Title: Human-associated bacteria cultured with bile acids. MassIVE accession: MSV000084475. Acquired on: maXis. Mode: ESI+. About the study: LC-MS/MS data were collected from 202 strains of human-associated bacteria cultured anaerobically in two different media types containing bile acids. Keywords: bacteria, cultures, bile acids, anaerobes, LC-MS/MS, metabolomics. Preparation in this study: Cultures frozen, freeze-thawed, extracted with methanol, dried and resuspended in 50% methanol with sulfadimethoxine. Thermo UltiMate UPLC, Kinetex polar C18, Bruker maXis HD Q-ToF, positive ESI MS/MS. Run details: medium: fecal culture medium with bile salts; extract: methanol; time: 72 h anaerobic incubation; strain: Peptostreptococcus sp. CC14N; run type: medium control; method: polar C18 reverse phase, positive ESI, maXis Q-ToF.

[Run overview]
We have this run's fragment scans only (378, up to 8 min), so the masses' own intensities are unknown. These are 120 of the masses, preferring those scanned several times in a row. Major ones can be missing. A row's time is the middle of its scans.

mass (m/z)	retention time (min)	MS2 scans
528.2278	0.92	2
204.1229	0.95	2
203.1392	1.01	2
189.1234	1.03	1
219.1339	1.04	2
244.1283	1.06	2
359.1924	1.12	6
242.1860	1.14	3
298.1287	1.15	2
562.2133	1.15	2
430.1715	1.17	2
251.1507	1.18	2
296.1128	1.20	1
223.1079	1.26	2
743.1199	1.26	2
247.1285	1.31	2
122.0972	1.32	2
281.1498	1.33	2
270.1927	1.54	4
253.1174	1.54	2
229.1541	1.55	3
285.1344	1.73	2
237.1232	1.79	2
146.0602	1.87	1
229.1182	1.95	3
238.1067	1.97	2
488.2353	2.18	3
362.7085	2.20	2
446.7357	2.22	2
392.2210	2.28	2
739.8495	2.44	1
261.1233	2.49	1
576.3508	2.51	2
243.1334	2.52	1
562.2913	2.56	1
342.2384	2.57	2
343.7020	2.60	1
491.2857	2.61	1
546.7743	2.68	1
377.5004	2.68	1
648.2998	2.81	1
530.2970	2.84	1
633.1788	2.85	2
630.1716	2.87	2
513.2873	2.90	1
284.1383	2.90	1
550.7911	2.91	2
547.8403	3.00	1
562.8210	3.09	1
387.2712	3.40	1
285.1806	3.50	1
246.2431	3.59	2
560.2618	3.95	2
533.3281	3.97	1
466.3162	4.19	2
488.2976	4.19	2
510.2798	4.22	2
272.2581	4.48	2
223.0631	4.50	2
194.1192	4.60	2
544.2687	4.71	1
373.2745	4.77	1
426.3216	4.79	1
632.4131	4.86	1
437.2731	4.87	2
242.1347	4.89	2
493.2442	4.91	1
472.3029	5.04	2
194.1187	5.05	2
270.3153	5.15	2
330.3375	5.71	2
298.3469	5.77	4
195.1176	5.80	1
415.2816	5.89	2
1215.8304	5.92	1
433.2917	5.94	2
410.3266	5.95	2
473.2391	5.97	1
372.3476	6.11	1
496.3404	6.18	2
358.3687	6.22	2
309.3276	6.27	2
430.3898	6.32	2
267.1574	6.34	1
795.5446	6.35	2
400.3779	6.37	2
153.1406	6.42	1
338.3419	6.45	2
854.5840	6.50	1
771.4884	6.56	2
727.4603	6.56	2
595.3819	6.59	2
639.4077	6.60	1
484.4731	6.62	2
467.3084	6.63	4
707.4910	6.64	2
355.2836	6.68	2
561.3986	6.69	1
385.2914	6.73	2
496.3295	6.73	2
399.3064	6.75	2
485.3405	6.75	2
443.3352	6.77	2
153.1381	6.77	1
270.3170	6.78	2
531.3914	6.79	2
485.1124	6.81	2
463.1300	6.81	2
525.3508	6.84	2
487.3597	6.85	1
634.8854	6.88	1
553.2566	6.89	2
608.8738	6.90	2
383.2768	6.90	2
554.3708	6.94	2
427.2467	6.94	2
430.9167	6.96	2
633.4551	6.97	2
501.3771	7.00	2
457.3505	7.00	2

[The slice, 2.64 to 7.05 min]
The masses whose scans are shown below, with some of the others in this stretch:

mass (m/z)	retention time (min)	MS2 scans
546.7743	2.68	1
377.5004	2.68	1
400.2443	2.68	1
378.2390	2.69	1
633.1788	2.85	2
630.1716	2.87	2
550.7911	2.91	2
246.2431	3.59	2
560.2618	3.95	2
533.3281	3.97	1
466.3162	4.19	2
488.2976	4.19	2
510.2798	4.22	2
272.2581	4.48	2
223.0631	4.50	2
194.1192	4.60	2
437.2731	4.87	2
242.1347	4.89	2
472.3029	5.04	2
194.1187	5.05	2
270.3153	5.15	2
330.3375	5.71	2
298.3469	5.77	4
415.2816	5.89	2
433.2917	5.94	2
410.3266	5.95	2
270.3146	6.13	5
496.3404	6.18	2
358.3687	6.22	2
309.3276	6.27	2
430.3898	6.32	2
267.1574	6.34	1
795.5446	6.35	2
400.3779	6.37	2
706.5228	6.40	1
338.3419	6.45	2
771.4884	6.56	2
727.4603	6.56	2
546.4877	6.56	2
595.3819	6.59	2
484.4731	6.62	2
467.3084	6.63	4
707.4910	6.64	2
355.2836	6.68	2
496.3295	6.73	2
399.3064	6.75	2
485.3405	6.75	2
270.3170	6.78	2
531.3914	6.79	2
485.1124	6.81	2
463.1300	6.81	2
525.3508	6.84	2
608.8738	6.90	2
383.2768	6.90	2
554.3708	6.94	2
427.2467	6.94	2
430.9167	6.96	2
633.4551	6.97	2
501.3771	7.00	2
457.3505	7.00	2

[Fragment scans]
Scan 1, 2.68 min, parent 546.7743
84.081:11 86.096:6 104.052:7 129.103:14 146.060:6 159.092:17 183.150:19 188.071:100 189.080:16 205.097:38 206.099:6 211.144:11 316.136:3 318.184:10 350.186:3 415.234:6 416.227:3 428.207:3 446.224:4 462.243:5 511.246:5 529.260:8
By mass alone: 129.103 C6H13N2O+, 86.096 C5H12N+, 84.081 C5H10N+. Formula: undetermined. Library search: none.

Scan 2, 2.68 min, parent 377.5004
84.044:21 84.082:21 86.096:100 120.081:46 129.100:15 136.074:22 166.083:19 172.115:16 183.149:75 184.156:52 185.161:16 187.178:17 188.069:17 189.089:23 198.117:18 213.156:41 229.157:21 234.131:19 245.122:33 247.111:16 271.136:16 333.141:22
By mass alone: 120.081 C8H10N+, 86.096 C5H12N+, 84.044 C4H6NO+. Formula: undetermined. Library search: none.

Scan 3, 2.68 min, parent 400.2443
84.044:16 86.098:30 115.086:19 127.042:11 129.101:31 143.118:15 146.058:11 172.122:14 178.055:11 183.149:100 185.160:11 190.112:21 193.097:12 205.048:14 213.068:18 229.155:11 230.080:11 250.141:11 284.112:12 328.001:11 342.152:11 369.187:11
Tentative composition C19H34N3O6+. (p = 0.55).
Possible structures for C19H33N3O6 [M+H]+ (probability): COC(=O)CNC(=O)C(CC(C)C)NC(=O)C1CCCN1C(=O)OC(C)(C)C: 0.21 | CC(NC(=O)OC(C)(C)C)C(=O)N1CCC(C(=O)NC(C(=O)O)C(C)C)CC1: 0.03 | none of these: 0.76
Peak assignments: 84.044: C4H6NO+ | 115.086: C5H11N2O+ | 127.042: C9H5N+• | 143.118: C7H15N2O+ | 183.149: C10H19N2O+ | 193.097: C10H13N2O2+ | 229.155: C11H21N2O3+ | 230.080: C10H14O6+• | 284.112: C13H18NO6+

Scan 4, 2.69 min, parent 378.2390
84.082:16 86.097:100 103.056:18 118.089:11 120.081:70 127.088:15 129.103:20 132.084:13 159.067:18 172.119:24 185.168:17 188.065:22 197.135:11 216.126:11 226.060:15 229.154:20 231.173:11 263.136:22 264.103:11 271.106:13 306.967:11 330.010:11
C20H32N3O4+; most likely C20H31N3O4 as [M+H]+. No structure assigned.

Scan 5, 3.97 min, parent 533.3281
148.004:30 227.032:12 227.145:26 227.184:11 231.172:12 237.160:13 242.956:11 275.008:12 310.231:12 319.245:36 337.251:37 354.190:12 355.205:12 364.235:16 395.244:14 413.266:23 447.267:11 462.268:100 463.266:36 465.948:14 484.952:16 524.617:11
Tentatively Taurocholic acid, CC(CCC(=O)NCCS(=O)(=O)O)C1CCC2C3C(O)CC4CC(O)CCC4(C)C3CC(O)C12C or a related isomer (C26H45NO7S, [M+NH4]+). (p = 0.56). Likely class: Steroids and steroid derivatives.
Possible structures for C26H45NO7S [M+NH4]+ (probability): Taurocholic acid, CC(CCC(=O)NCCS(=O)(=O)O)C1CCC2C3C(O)CC4CC(O)CCC4(C)C3CC(O)C12C: 0.22 | CC(CCC(=O)NCCS(=O)(=O)O)C1CCC2C3CC(O)C4CC(O)CCC4(C)C3CC(O)C12C: 0.05 | none of these: 0.73
Peak assignments: 227.032: C5H11N2O6S+ | 227.184: C14H27S+ | 237.160: C13H21N2O2+ | 319.245: C21H35S+ | 354.190: C18H28NO6+ | 355.205: C18H31N2O3S+ | 447.267: C25H39N2O3S+ | 462.268: C26H40NO4S+

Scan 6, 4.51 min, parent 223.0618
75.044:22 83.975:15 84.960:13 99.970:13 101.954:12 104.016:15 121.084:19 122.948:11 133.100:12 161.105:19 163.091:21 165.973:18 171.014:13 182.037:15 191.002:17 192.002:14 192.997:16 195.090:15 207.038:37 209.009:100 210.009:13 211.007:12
Probably not a sample metabolite as such: iron adduct ion, FeC7H19O4+. This scan alone may not settle the call. (p = 0.77)

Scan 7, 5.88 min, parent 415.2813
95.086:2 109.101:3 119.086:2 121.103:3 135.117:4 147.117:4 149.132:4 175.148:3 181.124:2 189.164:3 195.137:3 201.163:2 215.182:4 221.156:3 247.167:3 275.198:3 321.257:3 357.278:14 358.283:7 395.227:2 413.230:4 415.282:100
[M+Na]+ of C24H40O4: ChenoDeoxyCholic acid, CC(CCC(=O)O)C1CCC2C3C(O)CC4CC(O)CCC4(C)C3CCC12C, or an isomer much like it. (p = 0.93).
Peak assignments: 95.086: C7H11+ | 109.101: C8H13+ | 119.086: C9H11+ | 135.117: C10H15+ | 147.117: C11H15+ | 149.132: C11H17+ | 175.148: C13H19+ | 189.164: C14H21+ | 195.137: C10H20NaO2+ | 201.163: C15H21+ | 247.167: C14H24NaO2+ | 275.198: C16H28NaO2+ | 415.282: C24H40NaO4+ (precursor)

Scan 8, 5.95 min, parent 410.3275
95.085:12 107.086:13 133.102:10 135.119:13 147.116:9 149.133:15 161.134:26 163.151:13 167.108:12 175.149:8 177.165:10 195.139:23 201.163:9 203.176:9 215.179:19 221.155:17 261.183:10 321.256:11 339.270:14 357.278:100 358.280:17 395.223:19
Comes out with scan 7, and the two masses fit one molecule, C24H40O4, as [M+Na]+ there and [M+NH4]+ here. That would make the ion C24H44NO4+.
Possible structures for C24H40O4 [M+NH4]+ (probability): Hyodeoxycholic acid, CC(CCC(=O)O)C1CCC2C3CC(O)C4CC(O)CCC4(C)C3CCC12C: 0.05 | Deoxycholic acid, CC(CCC(=O)O)C1CCC2C3CCC4CC(O)CCC4(C)C3CC(O)C12C: 0.04 | Isodeoxycholic acid, CC(CCC(=O)O)C1CCC2C3C(O)CC4CCCCC4(C)C3CC(O)C12C: 0.03 | none of these: 0.88
Peak assignments: 95.085: C7H11+ | 107.086: C8H11+ | 133.102: C10H13+ | 147.116: C11H15+ | 149.133: C11H17+ | 175.149: C13H19+ | 177.165: C13H21+ | 201.163: C15H21+ | 215.179: C16H23+ | 321.256: C24H33+ | 357.278: C24H37O2+ (loss of 2 H2O + NH3)

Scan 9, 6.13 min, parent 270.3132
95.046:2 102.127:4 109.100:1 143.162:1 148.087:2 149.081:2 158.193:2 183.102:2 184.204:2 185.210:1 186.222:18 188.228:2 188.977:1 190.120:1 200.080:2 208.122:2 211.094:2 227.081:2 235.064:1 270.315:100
By mass alone: 102.127 C6H16N+. Formula: undetermined. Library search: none.

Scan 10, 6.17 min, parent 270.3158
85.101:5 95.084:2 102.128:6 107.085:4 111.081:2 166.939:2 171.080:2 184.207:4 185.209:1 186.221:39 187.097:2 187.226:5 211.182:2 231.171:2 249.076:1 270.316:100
The ion is C18H40N+. (p = 0.97). Likely class: Organonitrogen compounds. This scan alone may not settle the call.
Peak assignments: 85.101: C6H13+ | 102.128: C6H16N+ | 186.221: C12H28N+ (loss of C6H12) | 270.316: C18H40N+ (precursor)

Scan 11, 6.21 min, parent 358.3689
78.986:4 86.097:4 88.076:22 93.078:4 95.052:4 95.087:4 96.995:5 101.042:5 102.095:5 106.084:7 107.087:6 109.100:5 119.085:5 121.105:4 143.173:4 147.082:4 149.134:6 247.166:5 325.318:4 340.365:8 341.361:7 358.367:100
Tentative composition C22H48NO2+.

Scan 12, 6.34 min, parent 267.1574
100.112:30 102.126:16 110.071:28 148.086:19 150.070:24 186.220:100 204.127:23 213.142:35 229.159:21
By mass alone: 110.071 C5H8N3+, 100.112 C6H14N+. Formula: undetermined. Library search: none.

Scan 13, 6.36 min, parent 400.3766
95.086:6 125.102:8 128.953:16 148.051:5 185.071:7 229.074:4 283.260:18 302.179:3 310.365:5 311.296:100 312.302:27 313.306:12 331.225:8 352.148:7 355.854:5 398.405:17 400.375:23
Tentative composition C24H50NO3+. This scan alone may not settle the call. (p = 0.74).
Possible structures for C24H50NO3 [M]+ (probability): 2-hydroxyethyl-dimethyl-(2-octadecanoyloxyethyl)azanium, CCCCCCCCCCCCCCCCCC(=O)OCC[N+](C)(C)CCO: 0.20 | none of these: 0.80
Peak assignments: 95.086: C7H11+ | 311.296: C20H39O2+ (loss of C4H11NO) | 400.375: C24H50NO3+ (precursor)

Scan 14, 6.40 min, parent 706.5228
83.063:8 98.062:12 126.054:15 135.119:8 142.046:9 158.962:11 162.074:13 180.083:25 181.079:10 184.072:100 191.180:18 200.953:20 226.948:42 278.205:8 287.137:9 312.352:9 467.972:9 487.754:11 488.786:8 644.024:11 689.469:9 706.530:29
Formula: undetermined. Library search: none.

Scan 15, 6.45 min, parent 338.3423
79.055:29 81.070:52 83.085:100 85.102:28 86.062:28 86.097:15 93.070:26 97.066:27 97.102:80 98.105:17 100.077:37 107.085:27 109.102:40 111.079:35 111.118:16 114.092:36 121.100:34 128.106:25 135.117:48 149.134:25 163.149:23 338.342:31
C22H44NO+; most likely C22H43NO as [M+H]+. No structure assigned. (p = 0.94). Likely class: Fatty Acyls.
Peak assignments: 81.070: C6H9+ | 83.085: C6H11+ | 86.097: C5H12N+ | 93.070: C7H9+ | 97.102: C7H13+ | 107.085: C8H11+ | 109.102: C8H13+ | 111.118: C8H15+ | 114.092: C6H12NO+ | 135.117: C10H15+ | 163.149: C12H19+ | 338.342: C22H44NO+ (precursor)

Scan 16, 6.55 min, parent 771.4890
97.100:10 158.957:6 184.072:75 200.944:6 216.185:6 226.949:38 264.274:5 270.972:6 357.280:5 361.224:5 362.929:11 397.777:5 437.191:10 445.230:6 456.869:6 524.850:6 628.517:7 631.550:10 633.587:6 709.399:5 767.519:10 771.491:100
Tentatively the lipid PS 34:5 (C40H68NO10P, [M+NH4]+). This scan alone may not settle the call. (p = 0.69).
Peak assignments: 357.280: C24H37O2+ | 445.230: C17H38N2O9P+ | 771.491: C40H72N2O10P+ (precursor)

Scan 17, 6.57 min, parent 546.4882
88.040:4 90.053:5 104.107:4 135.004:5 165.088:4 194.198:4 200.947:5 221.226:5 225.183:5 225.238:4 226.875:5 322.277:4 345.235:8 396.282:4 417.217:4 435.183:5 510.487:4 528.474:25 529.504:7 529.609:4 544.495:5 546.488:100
Tentative composition C35H64NO3+. This scan alone may not settle the call.

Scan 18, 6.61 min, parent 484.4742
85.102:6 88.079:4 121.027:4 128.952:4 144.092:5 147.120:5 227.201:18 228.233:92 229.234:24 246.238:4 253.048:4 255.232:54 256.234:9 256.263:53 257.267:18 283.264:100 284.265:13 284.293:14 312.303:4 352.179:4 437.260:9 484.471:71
The ion is C30H62NO3+. This scan alone may not settle the call. (p = 0.90).
Peak assignments: 85.102: C6H13+ | 227.201: C14H27O2+ | 228.233: C14H30NO+ | 255.232: C16H31O2+ | 256.263: C16H34NO+ | 283.264: C18H35O2+ | 284.293: C18H38NO+ | 484.471: C30H62NO3+ (precursor)

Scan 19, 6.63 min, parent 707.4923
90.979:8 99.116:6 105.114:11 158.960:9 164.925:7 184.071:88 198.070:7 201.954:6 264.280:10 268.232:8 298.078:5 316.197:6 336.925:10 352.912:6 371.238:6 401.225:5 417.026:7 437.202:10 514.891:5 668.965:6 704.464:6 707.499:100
By mass alone: 105.114 C3H13N4+, 99.116 C7H15+. Formula: undetermined. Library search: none.

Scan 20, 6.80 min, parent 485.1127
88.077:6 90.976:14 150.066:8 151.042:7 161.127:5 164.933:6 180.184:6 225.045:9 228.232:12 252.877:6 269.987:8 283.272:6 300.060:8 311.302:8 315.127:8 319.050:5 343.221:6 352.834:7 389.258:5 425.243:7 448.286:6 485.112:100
The ion is C23H21F3N2NaO3S+. This ion alone may not settle the call.

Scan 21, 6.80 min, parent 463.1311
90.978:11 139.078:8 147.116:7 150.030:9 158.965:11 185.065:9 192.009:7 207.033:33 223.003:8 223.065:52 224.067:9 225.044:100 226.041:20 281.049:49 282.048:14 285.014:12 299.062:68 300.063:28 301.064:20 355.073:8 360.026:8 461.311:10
Formula: undetermined. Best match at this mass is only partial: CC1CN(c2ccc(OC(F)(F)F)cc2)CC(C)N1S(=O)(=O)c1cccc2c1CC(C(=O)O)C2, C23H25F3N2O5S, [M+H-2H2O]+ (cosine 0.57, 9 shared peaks).

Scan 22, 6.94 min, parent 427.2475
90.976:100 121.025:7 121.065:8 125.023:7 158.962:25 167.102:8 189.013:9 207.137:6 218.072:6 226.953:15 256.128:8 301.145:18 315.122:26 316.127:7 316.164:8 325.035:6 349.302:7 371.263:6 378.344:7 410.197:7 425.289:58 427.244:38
Tentative composition C24H36NaO5+. This scan alone may not settle the call. Much of the strong signal is not assigned to this ion.

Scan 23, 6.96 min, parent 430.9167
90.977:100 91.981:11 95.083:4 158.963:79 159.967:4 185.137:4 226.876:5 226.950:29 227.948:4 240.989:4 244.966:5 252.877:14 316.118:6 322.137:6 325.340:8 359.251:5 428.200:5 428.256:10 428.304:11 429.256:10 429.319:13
Reads as salt cluster ion. (p = 0.80)

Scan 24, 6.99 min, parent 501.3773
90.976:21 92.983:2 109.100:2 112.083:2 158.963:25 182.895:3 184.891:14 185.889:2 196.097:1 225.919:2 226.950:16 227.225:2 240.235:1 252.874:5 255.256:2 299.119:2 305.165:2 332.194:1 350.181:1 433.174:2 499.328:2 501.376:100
By mass alone: 109.100 C8H13+. Formula: undetermined. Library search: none.

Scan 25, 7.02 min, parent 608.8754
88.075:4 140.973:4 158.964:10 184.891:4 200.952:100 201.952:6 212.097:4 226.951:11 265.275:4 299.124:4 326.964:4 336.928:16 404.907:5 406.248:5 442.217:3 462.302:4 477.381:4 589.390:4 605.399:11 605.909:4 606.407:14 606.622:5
Reads as inorganic or metal-containing ion. (p = 0.80)

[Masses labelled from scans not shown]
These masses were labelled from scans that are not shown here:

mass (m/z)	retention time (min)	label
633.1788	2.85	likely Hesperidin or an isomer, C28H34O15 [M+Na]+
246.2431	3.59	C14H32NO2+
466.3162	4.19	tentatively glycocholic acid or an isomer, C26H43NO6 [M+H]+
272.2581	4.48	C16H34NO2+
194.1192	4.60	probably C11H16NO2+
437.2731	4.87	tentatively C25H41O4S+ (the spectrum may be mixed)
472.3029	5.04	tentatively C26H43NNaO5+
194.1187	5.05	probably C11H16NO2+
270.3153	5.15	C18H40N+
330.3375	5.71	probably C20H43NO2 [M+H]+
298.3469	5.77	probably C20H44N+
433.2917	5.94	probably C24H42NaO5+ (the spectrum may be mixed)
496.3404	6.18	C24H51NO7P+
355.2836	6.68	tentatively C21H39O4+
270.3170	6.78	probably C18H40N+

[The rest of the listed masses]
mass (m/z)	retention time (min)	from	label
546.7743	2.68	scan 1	no label
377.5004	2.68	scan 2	no label
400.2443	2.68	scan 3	tentatively C19H34N3O6+
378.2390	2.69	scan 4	probably C20H31N3O4 [M+H]+
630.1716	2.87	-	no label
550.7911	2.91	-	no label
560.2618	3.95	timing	probably [M+2Na-H]+ of the molecule that gives 533.3281 (tentatively Taurocholic acid or an isomer)
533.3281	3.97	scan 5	tentatively Taurocholic acid or an isomer, C26H45NO7S [M+NH4]+
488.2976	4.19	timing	probably [M+Na]+ of the molecule that gives 466.3162 (tentatively glycocholic acid or an isomer)
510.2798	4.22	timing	probably [M+2Na-H]+ of the molecule that gives 466.3162 (tentatively glycocholic acid or an isomer)
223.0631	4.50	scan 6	probably an iron adduct ion
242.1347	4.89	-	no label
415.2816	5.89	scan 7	ChenoDeoxyCholic acid or an isomer, C24H40O4 [M+Na]+
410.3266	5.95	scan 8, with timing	probably [M+NH4]+ of the molecule that gives 415.2816 (ChenoDeoxyCholic acid or an isomer)
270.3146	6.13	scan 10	probably C18H40N+
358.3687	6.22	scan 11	tentatively C22H48NO2+
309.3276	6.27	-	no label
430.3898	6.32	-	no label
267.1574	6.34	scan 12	no label
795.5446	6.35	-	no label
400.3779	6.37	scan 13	tentatively C24H50NO3+
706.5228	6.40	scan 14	no label
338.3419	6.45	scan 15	probably C22H43NO [M+H]+
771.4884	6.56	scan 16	tentatively PS 34:5, C40H68NO10P [M+NH4]+
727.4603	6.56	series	probably an ethoxylated polymer, one of a series with steps of C2H4O
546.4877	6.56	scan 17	tentatively C35H64NO3+
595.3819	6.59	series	probably an ethoxylated polymer, one of a series with steps of C2H4O
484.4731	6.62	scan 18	probably C30H62NO3+
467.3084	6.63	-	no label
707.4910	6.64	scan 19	no label
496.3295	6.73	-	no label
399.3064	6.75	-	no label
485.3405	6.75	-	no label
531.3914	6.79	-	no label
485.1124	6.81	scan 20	probably C23H21F3N2NaO3S+
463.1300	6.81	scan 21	no label
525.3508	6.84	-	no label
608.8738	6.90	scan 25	probably an inorganic or metal-containing ion
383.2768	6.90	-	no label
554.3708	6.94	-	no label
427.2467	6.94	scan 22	tentatively C24H36NaO5+ (the spectrum may be mixed)
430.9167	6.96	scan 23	probably a salt cluster ion
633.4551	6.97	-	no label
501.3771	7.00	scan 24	no label
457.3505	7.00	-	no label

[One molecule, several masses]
- At 3.97 min, 2 masses probably come from one molecule, tentatively Taurocholic acid or an isomer (C26H45NO7S): 533.3281 [M+NH4]+ and 560.2618 [M+2Na-H]+.
- At 4.19 min, 3 masses probably come from one molecule, tentatively glycocholic acid or an isomer (C26H43NO6): 466.3162 [M+H]+, 488.2976 [M+Na]+ and 510.2798 [M+2Na-H]+.
- At 5.89 min, 2 masses probably come from one molecule, ChenoDeoxyCholic acid or an isomer (C24H40O4): 415.2816 [M+Na]+ and 410.3266 [M+NH4]+.